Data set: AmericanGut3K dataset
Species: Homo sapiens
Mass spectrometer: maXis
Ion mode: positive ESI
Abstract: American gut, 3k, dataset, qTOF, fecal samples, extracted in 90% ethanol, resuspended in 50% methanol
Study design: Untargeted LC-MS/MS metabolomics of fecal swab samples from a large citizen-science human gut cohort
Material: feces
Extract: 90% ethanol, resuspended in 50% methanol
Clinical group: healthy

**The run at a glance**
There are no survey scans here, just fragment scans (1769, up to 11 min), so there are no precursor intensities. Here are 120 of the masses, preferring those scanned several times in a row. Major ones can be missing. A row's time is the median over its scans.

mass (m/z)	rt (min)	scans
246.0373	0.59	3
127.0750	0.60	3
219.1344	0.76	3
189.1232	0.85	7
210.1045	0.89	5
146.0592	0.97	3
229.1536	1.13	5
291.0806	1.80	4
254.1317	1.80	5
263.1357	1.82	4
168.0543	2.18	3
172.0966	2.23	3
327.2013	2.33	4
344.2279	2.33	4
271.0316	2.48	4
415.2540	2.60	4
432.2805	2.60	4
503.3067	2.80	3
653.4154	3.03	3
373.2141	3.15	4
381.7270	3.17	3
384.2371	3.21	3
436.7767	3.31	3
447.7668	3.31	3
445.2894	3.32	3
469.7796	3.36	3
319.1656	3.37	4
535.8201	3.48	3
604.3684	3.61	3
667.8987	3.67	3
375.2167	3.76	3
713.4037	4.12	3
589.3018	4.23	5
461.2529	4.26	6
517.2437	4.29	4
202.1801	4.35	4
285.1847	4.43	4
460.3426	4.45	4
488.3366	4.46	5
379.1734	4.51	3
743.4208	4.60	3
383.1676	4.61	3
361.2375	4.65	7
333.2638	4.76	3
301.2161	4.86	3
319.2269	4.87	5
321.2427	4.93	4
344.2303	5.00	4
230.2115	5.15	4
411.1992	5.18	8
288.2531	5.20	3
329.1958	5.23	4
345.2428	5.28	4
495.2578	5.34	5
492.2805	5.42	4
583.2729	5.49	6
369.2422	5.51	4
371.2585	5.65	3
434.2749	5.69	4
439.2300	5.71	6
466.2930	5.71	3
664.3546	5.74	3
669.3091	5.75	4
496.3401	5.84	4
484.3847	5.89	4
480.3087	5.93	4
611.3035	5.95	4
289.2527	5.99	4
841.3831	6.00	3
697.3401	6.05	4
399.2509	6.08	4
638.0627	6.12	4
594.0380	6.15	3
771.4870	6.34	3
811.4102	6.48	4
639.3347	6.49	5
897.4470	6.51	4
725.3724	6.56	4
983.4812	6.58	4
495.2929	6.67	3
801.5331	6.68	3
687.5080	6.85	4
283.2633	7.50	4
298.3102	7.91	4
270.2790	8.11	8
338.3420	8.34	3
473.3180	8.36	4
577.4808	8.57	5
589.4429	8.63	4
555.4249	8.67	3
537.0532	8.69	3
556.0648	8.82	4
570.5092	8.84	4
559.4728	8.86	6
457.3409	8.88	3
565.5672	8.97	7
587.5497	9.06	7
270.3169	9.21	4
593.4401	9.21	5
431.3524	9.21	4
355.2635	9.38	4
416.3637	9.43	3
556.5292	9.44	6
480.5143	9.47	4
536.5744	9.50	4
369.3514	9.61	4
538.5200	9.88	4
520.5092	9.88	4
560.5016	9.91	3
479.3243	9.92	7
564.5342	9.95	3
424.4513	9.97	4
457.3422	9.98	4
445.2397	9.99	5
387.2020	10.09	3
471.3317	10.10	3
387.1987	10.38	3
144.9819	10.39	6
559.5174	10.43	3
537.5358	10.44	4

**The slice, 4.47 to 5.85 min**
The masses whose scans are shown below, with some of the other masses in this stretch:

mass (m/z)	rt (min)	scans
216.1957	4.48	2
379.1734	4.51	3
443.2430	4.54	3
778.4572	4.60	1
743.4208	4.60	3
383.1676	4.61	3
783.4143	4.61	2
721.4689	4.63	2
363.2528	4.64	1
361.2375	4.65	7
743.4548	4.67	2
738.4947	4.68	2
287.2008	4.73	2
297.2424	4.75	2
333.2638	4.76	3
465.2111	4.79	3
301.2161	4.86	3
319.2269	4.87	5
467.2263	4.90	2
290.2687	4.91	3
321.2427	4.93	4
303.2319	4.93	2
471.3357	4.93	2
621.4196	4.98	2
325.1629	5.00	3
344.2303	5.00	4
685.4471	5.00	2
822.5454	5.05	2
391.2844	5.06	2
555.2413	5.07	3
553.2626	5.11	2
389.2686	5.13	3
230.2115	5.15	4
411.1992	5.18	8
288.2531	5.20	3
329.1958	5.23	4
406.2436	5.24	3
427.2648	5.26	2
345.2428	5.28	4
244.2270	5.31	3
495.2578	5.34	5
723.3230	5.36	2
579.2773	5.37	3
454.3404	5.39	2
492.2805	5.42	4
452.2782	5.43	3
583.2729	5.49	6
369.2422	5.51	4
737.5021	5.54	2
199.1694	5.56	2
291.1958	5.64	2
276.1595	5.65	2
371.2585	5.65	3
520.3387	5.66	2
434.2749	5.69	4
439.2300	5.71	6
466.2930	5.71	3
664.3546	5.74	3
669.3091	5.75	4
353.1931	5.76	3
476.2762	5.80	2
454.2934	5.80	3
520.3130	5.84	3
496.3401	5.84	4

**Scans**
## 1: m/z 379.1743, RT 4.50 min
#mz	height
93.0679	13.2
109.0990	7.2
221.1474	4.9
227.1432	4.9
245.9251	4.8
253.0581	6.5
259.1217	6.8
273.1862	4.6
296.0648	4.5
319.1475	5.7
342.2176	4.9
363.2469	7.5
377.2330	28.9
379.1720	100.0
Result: Tentative composition C18H28NaO7+. This scan alone may not settle the call.

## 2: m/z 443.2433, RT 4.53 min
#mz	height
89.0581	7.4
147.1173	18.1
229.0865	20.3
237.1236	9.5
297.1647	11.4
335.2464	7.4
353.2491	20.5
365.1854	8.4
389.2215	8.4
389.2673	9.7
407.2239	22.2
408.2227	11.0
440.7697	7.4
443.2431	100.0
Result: Ion formula C26H35O6+; adduct and structure open. This scan alone may not settle the call.

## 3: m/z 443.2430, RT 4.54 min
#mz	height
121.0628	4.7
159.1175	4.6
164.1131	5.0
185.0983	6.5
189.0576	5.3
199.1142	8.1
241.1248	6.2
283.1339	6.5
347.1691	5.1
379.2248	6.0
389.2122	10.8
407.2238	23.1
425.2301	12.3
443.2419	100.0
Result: Ion formula C26H35O6+; adduct and structure open.

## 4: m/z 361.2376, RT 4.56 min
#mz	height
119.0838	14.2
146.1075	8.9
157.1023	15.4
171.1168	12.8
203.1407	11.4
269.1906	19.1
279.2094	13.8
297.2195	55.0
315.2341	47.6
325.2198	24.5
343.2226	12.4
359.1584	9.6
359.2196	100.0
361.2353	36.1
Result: Ion formula C22H33O4+; adduct and structure open. This scan alone may not settle the call.

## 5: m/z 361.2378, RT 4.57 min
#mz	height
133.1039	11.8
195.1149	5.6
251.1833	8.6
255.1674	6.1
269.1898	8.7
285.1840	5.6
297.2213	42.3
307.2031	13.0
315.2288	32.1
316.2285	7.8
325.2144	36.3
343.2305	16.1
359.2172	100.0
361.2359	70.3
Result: Ion formula C22H33O4+; adduct and structure open. This scan alone may not settle the call.

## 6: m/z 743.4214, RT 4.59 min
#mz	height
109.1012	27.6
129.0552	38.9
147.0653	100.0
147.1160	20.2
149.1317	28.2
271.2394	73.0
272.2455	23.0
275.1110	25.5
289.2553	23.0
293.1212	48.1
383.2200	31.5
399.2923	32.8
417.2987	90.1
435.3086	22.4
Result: C38H63O14+; most likely C38H62O14 as [M+H]+. No structure assigned. Estimated probability 0.79. Likely class: Prenol lipids.
Fragment ions:
- 109.1012 C8H13+
- 129.0552 C6H9O3+
- 147.0653 C6H11O4+
- 147.1160 C11H15+
- 149.1317 C11H17+
- 271.2394 C20H31+
- 275.1110 C12H19O7+
- 293.1212 C12H21O8+
- 383.2200 C24H31O4+
- 417.2987 C26H41O4+
- 435.3086 C26H43O5+

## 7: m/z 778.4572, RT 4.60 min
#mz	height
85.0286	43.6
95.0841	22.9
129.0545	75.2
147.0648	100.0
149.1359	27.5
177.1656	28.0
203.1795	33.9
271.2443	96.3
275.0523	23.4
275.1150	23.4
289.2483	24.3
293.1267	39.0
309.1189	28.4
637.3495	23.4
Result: Tentative composition C38H68NO15+. Estimated probability 0.79.
Fragment ions:
- 85.0286 C4H5O2+
- 129.0545 C6H9O3+
- 147.0648 C6H11O4+
- 203.1795 C15H23+
- 275.1150 C15H17NO4+•
- 293.1267 C15H19NO5+•

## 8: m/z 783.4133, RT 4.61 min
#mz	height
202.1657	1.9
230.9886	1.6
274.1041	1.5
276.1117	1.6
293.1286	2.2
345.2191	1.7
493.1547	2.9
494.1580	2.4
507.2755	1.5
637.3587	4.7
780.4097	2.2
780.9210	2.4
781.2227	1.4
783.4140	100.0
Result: Tentative composition C38H64NaO15+. This ion alone may not settle the call.

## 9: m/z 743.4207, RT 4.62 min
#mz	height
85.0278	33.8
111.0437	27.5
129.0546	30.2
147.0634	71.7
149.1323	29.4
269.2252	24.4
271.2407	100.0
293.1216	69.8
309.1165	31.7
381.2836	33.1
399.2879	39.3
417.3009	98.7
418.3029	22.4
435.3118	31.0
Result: C38H63O14+; most likely C38H62O14 as [M+H]+. No structure assigned. Estimated probability 0.80. Likely class: Prenol lipids.
Fragment ions:
- 85.0278 C4H5O2+
- 111.0437 C6H7O2+
- 129.0546 C6H9O3+
- 149.1323 C11H17+
- 269.2252 C20H29+
- 271.2407 C20H31+
- 293.1216 C12H21O8+
- 309.1165 C12H21O9+
- 381.2836 C19H41O7+
- 399.2879 C26H39O3+
- 417.3009 C26H41O4+
- 435.3118 C26H43O5+

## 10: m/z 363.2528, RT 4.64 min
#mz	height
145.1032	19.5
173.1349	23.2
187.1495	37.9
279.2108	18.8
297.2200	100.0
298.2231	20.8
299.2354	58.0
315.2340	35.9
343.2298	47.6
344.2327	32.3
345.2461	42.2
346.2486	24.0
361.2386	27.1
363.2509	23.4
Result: Ion formula C22H35O4+; adduct and structure open. This scan alone may not settle the call.

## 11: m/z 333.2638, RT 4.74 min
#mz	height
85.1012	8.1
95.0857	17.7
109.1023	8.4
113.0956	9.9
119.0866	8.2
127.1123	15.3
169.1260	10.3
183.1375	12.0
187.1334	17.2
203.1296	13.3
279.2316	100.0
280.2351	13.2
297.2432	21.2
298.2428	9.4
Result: C18H37O5+; most likely C18H36O5 as [M+H]+. No structure assigned. Estimated probability 0.95. Likely class: Fatty Acyls.
Fragment ions:
- 85.1012 C6H13+
- 95.0857 C7H11+
- 113.0956 C7H13O+
- 127.1123 C8H15O+
- 183.1375 C11H19O2+
- 187.1334 C10H19O3+
- 279.2316 C18H31O2+
- 297.2432 C18H33O3+
Structure candidates for C18H36O5 [M+H]+, most likely first:
- 10,11,12-trihydroxyoctadecanoic acid, CCCCCCC(O)C(O)C(O)CCCCCCCCC(=O)O, p=0.09
- 9,11,12-trihydroxyoctadecanoic acid, CCCCCCC(O)C(O)CC(O)CCCCCCCC(=O)O, p=0.04
- 9,10,12-trihydroxyoctadecanoic acid, CCCCCCC(O)CC(O)C(O)CCCCCCCC(=O)O, p=0.04
- Isophloionolic acid, O=C(O)CCCCCCCC(O)C(O)CCCCCCCCO, p=0.03
- not listed, p=0.80

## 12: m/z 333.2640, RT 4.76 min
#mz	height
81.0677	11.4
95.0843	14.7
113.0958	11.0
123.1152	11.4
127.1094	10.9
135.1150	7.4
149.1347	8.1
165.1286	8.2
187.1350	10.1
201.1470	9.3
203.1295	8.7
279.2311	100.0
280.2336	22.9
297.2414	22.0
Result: C18H37O5+; most likely C18H36O5 as [M+H]+. No structure assigned. Estimated probability 0.96. Likely class: Fatty Acyls.
Fragment ions:
- 95.0843 C7H11+
- 113.0958 C7H13O+
- 201.1470 C11H21O3+
- 279.2311 C18H31O2+
- 297.2414 C18H33O3+
Structure candidates for C18H36O5 [M+H]+, most likely first:
- 10,11,12-trihydroxyoctadecanoic acid, CCCCCCC(O)C(O)C(O)CCCCCCCCC(=O)O, p=0.09
- 9,11,12-trihydroxyoctadecanoic acid, CCCCCCC(O)C(O)CC(O)CCCCCCCC(=O)O, p=0.04
- 9,10,12-trihydroxyoctadecanoic acid, CCCCCCC(O)CC(O)C(O)CCCCCCCC(=O)O, p=0.04
- Isophloionolic acid, O=C(O)CCCCCCCC(O)C(O)CCCCCCCCO, p=0.03
- not listed, p=0.80

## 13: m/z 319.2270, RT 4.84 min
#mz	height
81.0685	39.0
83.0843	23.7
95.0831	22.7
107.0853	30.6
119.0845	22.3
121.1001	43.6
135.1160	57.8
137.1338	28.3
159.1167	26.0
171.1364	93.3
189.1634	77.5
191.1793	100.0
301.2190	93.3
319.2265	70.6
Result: Ion formula C20H31O3+; adduct and structure open. Estimated probability 0.99.
Fragment ions:
- 83.0843 C6H11+
- 107.0853 C8H11+
- 119.0845 C9H11+
- 121.1001 C9H13+
- 135.1160 C10H15+
- 159.1167 C12H15+
- 171.1364 C10H19O2+
- 189.1634 C14H21+
- 191.1793 C14H23+
- 319.2265 C20H31O3+ (precursor)
Structure candidates for C20H30O3 [M+H]+, most likely first:
- CC1(C)CCCC2(C)C1CCC1(C)OC(C(C=O)=CC=O)CC12, p=0.20
- Zerumin A, C=C1CCC2C(C)(C)CCCC2(C)C1CC=C(C=O)CC(=O)O, p=0.09
- C=C(CC(=O)O)C(=O)CC1C(=C)CCC2C(C)(C)CCCC12C, p=0.07
- Coronarin D, C=C1CCC2C(C)(C)CCCC2(C)C1CC=C1CC(O)OC1=O, p=0.07
- CC1=CC(=O)OC12CC1C(C)(CCC3C(C)(C)CCCC31C)O2, p=0.03
- not listed, p=0.54

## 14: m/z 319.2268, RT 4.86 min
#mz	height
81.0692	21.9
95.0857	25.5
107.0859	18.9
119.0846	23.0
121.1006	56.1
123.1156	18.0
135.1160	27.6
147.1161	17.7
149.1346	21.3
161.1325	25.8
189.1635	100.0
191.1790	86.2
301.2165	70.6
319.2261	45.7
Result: Ion formula C20H31O3+; adduct and structure open. Estimated probability 1.00.
Fragment ions:
- 81.0692 C6H9+
- 95.0857 C7H11+
- 107.0859 C8H11+
- 119.0846 C9H11+
- 121.1006 C9H13+
- 123.1156 C9H15+
- 135.1160 C10H15+
- 147.1161 C11H15+
- 161.1325 C12H17+
- 189.1635 C14H21+
- 191.1790 C14H23+
- 301.2165 C20H29O2+
- 319.2261 C20H31O3+ (precursor)

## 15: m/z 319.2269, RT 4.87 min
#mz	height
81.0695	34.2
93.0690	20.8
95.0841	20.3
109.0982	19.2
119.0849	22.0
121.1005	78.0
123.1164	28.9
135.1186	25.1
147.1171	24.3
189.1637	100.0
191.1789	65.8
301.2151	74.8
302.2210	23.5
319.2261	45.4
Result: Ion formula C20H31O3+; adduct and structure open. Estimated probability 1.00.
Fragment ions:
- 81.0695 C6H9+
- 93.0690 C7H9+
- 119.0849 C9H11+
- 121.1005 C9H13+
- 123.1164 C9H15+
- 147.1171 C11H15+
- 189.1637 C14H21+
- 191.1789 C14H23+
- 301.2151 C20H29O2+
- 319.2261 C20H31O3+ (precursor)

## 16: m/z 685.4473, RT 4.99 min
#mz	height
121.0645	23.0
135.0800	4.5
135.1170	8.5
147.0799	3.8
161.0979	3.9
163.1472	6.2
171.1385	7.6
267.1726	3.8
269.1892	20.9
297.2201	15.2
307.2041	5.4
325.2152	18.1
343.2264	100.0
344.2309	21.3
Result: Ion formula C44H61O6+; adduct and structure open. Estimated probability 0.93. Likely class: Steroids and steroid derivatives.
Fragment ions:
- 121.0645 C8H9O+
- 135.0800 C9H11O+
- 135.1170 C10H15+
- 163.1472 C12H19+
- 171.1385 C10H19O2+
- 269.1892 C19H25O+
- 297.2201 C21H29O+
- 307.2041 C22H27O+
- 325.2152 C22H29O2+
- 343.2264 C22H31O3+

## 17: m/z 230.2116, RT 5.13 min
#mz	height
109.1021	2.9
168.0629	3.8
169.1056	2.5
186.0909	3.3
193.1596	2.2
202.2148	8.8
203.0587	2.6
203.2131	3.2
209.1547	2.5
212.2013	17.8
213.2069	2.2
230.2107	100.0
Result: Ion formula C13H28NO2+; adduct and structure open. Estimated probability 0.94.
Fragment ions:
- 202.2148 C12H28NO+
- 212.2013 C13H26NO+
- 230.2107 C13H28NO2+ (precursor)

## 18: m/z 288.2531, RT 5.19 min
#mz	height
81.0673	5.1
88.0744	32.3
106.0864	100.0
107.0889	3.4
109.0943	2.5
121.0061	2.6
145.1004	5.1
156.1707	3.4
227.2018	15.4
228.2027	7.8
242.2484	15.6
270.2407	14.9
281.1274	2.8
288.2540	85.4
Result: [M+H]+ of C16H33NO3: Lauryl diethanolamide, CCCCCCCCCCCC(=O)N(CCO)CCO, or an isomer much like it. Estimated probability 0.95. Likely class: Fatty Acyls.
Fragment ions:
- 88.0744 C4H10NO+
- 106.0864 C4H12NO2+
- 145.1004 C11H13+
- 242.2484 C15H32NO+
- 270.2407 C16H32NO2+
- 288.2540 C16H34NO3+ (precursor)
Structure candidates for C16H33NO3 [M+H]+, most likely first:
- Lauryl diethanolamide, CCCCCCCCCCCC(=O)N(CCO)CCO, p=0.15
- not listed, p=0.85

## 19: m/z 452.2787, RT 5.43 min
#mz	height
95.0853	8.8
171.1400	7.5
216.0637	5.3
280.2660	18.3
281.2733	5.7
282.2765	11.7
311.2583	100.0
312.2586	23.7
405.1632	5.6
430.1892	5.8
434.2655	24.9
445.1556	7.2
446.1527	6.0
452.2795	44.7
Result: Fragments are those of a lysophosphatidylethanolamine. Mass fits LPE 16:1, C21H42NO7P, as [M+H]+.
Fragment ions:
- 95.0853 C7H11+
- 282.2765 C18H36NO+
- 311.2583 C19H35O3+
- 434.2655 C21H41NO6P+
- 452.2795 C21H43NO7P+ (precursor)

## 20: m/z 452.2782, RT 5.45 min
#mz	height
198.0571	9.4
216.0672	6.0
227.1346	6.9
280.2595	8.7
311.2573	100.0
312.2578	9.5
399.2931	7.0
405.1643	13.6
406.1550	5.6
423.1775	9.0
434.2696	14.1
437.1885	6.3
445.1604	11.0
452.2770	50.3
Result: Level 3: LPE 16:1 | C21H42NO7P | [M+H]+.
Fragment ions:
- 311.2573 C19H35O3+
- 452.2770 C21H43NO7P+ (precursor)

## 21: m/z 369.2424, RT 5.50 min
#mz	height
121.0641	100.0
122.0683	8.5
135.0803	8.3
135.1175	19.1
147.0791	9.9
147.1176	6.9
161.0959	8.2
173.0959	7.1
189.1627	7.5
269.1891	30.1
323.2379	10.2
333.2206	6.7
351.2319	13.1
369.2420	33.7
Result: Ion formula C24H33O3+; adduct and structure open. Estimated probability 1.00. Likely class: Steroids and steroid derivatives.
Fragment ions:
- 121.0641 C8H9O+
- 135.0803 C9H11O+
- 147.0791 C10H11O+
- 161.0959 C11H13O+
- 173.0959 C12H13O+
- 189.1627 C14H21+
- 269.1891 C19H25O+
- 323.2379 C23H31O+
- 333.2206 C24H29O+
- 351.2319 C24H31O2+
- 369.2420 C24H33O3+ (precursor)

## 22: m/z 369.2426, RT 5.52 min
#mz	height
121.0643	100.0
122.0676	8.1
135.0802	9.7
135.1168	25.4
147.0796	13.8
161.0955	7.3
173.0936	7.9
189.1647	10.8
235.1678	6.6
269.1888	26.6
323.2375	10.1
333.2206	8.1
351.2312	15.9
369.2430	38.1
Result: Ion formula C24H33O3+; adduct and structure open. Estimated probability 1.00. Likely class: Steroids and steroid derivatives.
Fragment ions:
- 121.0643 C8H9O+
- 135.0802 C9H11O+
- 135.1168 C10H15+
- 147.0796 C10H11O+
- 161.0955 C11H13O+
- 235.1678 C15H23O2+
- 269.1888 C19H25O+
- 323.2375 C23H31O+
- 333.2206 C24H29O+
- 351.2312 C24H31O2+
- 369.2430 C24H33O3+ (precursor)

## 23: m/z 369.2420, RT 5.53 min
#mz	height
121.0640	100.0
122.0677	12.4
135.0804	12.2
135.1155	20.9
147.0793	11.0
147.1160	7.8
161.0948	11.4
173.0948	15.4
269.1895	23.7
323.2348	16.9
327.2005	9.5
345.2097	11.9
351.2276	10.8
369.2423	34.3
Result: Ion formula C24H33O3+; adduct and structure open. Estimated probability 1.00. Likely class: Steroids and steroid derivatives.
Fragment ions:
- 121.0640 C8H9O+
- 135.0804 C9H11O+
- 135.1155 C10H15+
- 147.0793 C10H11O+
- 147.1160 C11H15+
- 161.0948 C11H13O+
- 173.0948 C12H13O+
- 269.1895 C19H25O+
- 323.2348 C23H31O+
- 369.2423 C24H33O3+ (precursor)

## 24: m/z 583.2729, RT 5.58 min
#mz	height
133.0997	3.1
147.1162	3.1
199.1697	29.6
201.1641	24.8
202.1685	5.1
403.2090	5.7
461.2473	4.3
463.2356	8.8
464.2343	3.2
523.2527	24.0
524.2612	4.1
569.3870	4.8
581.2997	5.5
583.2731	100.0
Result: Tentative composition C27H44NaO12+. Estimated probability 0.58.
Fragment ions:
- 133.0997 C10H13+
- 147.1162 C11H15+
- 199.1697 C12H23O2+
- 201.1641 C15H21+
- 403.2090 C21H32NaO6+
- 461.2473 C24H38NaO7+
- 464.2343 C23H37NaO8+•
- 524.2612 C27H40O10+•
- 583.2731 C27H44NaO12+ (precursor)

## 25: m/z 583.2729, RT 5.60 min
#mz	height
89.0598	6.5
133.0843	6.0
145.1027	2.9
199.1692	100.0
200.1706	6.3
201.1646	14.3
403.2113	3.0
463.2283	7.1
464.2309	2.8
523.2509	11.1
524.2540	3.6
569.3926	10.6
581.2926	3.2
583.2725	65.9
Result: Tentative composition C27H44NaO12+. This scan alone may not settle the call. Estimated probability 0.79.
Fragment ions:
- 89.0598 C4H9O2+
- 199.1692 C12H23O2+
- 523.2509 C25H40NaO10+
- 583.2725 C27H44NaO12+ (precursor)

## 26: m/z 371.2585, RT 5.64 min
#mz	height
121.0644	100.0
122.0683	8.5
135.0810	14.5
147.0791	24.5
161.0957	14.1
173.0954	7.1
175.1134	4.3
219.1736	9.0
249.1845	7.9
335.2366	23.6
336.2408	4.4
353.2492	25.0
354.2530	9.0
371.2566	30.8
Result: [M+H]+ of C24H34O3; best candidate, uncertain: 3-Oxochola-1,4-dien-24-oic Acid, CC(CCC(=O)O)C1CCC2C3CCC4=CC(=O)C=CC4(C)C3CCC12C. Estimated probability 0.63. Likely class: Steroids and steroid derivatives.
Fragment ions:
- 121.0644 C8H9O+
- 135.0810 C9H11O+
- 147.0791 C10H11O+
- 161.0957 C11H13O+
- 173.0954 C12H13O+
- 219.1736 C15H23O+
- 249.1845 C16H25O2+
- 335.2366 C24H31O+
- 371.2566 C24H35O3+ (precursor)
Structure candidates for C24H34O3 [M+H]+, most likely first:
- 3-Oxochola-1,4-dien-24-oic Acid, CC(CCC(=O)O)C1CCC2C3CCC4=CC(=O)C=CC4(C)C3CCC12C, p=0.63
- not listed, p=0.37

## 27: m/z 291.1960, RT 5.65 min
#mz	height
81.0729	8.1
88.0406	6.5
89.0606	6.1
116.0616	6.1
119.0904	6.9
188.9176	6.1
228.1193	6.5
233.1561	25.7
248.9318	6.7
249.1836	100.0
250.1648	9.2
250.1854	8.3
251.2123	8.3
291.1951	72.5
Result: C18H27O3+; most likely C18H26O3 as [M+H]+. No structure assigned. Estimated probability 0.85.
Fragment ions:
- 249.1836 C16H25O2+
- 291.1951 C18H27O3+ (precursor)
Structure candidates for C18H26O3 [M+H]+, most likely first:
- Inocoterone acetate, CCC1=C2CCC3(C)C(OC(C)=O)CCC3C2CCC1=O, p=0.33
- CCCC1=C2CCC3C(OC(C)=O)CCC3C2CCC1=O, p=0.09
- CCCCCC1OC(C)(C)OC1C(=O)c1ccc(C)cc1, p=0.06
- not listed, p=0.52

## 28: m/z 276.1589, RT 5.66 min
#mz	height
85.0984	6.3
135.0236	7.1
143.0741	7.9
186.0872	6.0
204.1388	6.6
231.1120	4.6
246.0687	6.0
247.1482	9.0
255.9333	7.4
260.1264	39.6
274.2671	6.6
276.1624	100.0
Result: Formula candidates: C16H22NO3+ 0.23. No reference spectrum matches.

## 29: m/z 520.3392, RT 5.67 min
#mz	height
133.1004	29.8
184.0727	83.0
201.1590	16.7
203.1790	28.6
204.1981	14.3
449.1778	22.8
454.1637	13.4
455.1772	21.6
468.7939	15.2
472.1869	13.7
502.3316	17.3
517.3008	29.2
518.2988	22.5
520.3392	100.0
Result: Tentative composition C26H51NO7P+.

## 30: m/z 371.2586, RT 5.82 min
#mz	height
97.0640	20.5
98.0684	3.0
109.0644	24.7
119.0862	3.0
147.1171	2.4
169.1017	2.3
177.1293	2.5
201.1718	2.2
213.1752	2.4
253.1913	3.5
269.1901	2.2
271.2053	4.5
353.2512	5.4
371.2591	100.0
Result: C24H35O3+; most likely C24H34O3 as [M+H]+. No structure assigned. Estimated probability 0.94. Likely class: Steroids and steroid derivatives.
Fragment ions:
- 97.0640 C6H9O+
- 109.0644 C7H9O+
- 147.1171 C11H15+
- 169.1017 C13H13+
- 269.1901 C19H25O+
- 271.2053 C19H27O+
- 371.2591 C24H35O3+ (precursor)
Structure candidates for C24H34O3 [M+H]+, most likely first:
- CC(C=CC(=O)O)C1CCC2C3CCC4=CC(=O)CCC4(C)C3CCC12C, p=0.40
- CC1CCC2(C)C(CCC23CCC(=O)O3)C12CCC1=CC(=O)CCC1(C)C2, p=0.05
- CC1C2C3CCC4=CC(=O)CCC4(C)C3CCC2(C)C2(CCC(=O)O2)C1C, p=0.03
- not listed, p=0.52

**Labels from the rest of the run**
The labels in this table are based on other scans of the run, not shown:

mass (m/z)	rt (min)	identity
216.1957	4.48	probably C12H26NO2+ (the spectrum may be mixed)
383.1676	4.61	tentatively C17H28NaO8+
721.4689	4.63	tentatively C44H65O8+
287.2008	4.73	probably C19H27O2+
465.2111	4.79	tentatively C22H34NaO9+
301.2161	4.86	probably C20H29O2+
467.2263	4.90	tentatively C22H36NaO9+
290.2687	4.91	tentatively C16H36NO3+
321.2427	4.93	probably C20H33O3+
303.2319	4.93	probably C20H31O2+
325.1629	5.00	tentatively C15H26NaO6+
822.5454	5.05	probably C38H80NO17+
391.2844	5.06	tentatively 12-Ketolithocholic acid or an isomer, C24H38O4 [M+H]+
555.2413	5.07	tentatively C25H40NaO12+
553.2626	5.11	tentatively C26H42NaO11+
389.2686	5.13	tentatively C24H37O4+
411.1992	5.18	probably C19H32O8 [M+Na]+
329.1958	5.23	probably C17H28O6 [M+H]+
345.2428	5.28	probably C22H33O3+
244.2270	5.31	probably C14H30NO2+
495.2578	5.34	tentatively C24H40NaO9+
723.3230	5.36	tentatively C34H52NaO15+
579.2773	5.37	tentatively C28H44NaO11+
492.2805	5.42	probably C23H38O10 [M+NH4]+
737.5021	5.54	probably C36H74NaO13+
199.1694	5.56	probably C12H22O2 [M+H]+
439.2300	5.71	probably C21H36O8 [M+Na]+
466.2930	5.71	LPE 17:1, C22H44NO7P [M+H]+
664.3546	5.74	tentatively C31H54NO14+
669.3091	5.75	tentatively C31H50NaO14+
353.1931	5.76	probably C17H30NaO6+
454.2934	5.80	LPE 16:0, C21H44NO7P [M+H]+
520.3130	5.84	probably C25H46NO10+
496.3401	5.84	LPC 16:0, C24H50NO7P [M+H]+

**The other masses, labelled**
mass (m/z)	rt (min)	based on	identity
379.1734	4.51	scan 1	tentatively C18H28NaO7+
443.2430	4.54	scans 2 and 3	probably C26H35O6+
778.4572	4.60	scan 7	tentatively C38H68NO15+
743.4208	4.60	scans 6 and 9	probably C38H62O14 [M+H]+
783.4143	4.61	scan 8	tentatively C38H64NaO15+
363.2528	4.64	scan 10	probably C22H35O4+
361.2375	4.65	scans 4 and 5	probably C22H33O4+
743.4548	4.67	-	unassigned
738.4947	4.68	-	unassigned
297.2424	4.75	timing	probably [M+H-2H2O]+ of the molecule that gives 333.2638 (C18H36O5)
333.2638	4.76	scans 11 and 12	probably C18H36O5 [M+H]+
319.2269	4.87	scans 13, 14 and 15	C20H31O3+
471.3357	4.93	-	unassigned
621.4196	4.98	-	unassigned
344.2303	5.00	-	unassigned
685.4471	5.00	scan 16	C44H61O6+
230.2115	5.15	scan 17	C13H28NO2+
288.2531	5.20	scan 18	Lauryl diethanolamide or an isomer, C16H33NO3 [M+H]+, usually a lab contaminant
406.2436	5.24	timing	probably [M+NH4]+ of the molecule that gives 411.1992 (C19H32O8)
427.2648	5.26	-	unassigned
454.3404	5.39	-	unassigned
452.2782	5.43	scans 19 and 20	LPE 16:1, C21H42NO7P [M+H]+
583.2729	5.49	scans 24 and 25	tentatively C27H44NaO12+
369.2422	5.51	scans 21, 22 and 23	C24H33O3+
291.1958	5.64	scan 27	probably C18H26O3 [M+H]+
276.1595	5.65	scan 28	unassigned
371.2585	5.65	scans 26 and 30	tentatively 3-Oxochola-1,4-dien-24-oic Acid, C24H34O3 [M+H]+
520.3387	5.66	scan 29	tentatively C26H51NO7P+
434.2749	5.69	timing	probably [M+NH4]+ of the molecule that gives 439.2300 (C21H36O8)
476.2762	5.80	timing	probably [M+Na]+ of the molecule that gives 454.2934 (LPE 16:0)

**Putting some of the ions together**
- At 4.76 min, 2 masses probably come from one molecule, C18H36O5: 333.2638 [M+H]+ and 297.2424 [M+H-2H2O]+.
- At 5.18 min, 2 masses probably come from one molecule, C19H32O8: 411.1992 [M+Na]+ and 406.2436 [M+NH4]+.
- At 5.71 min, 2 masses probably come from one molecule, C21H36O8: 439.2300 [M+Na]+ and 434.2749 [M+NH4]+.
- At 5.80 min, 2 masses probably come from one molecule, LPE 16:0 (C21H44NO7P): 454.2934 [M+H]+ and 476.2762 [M+Na]+.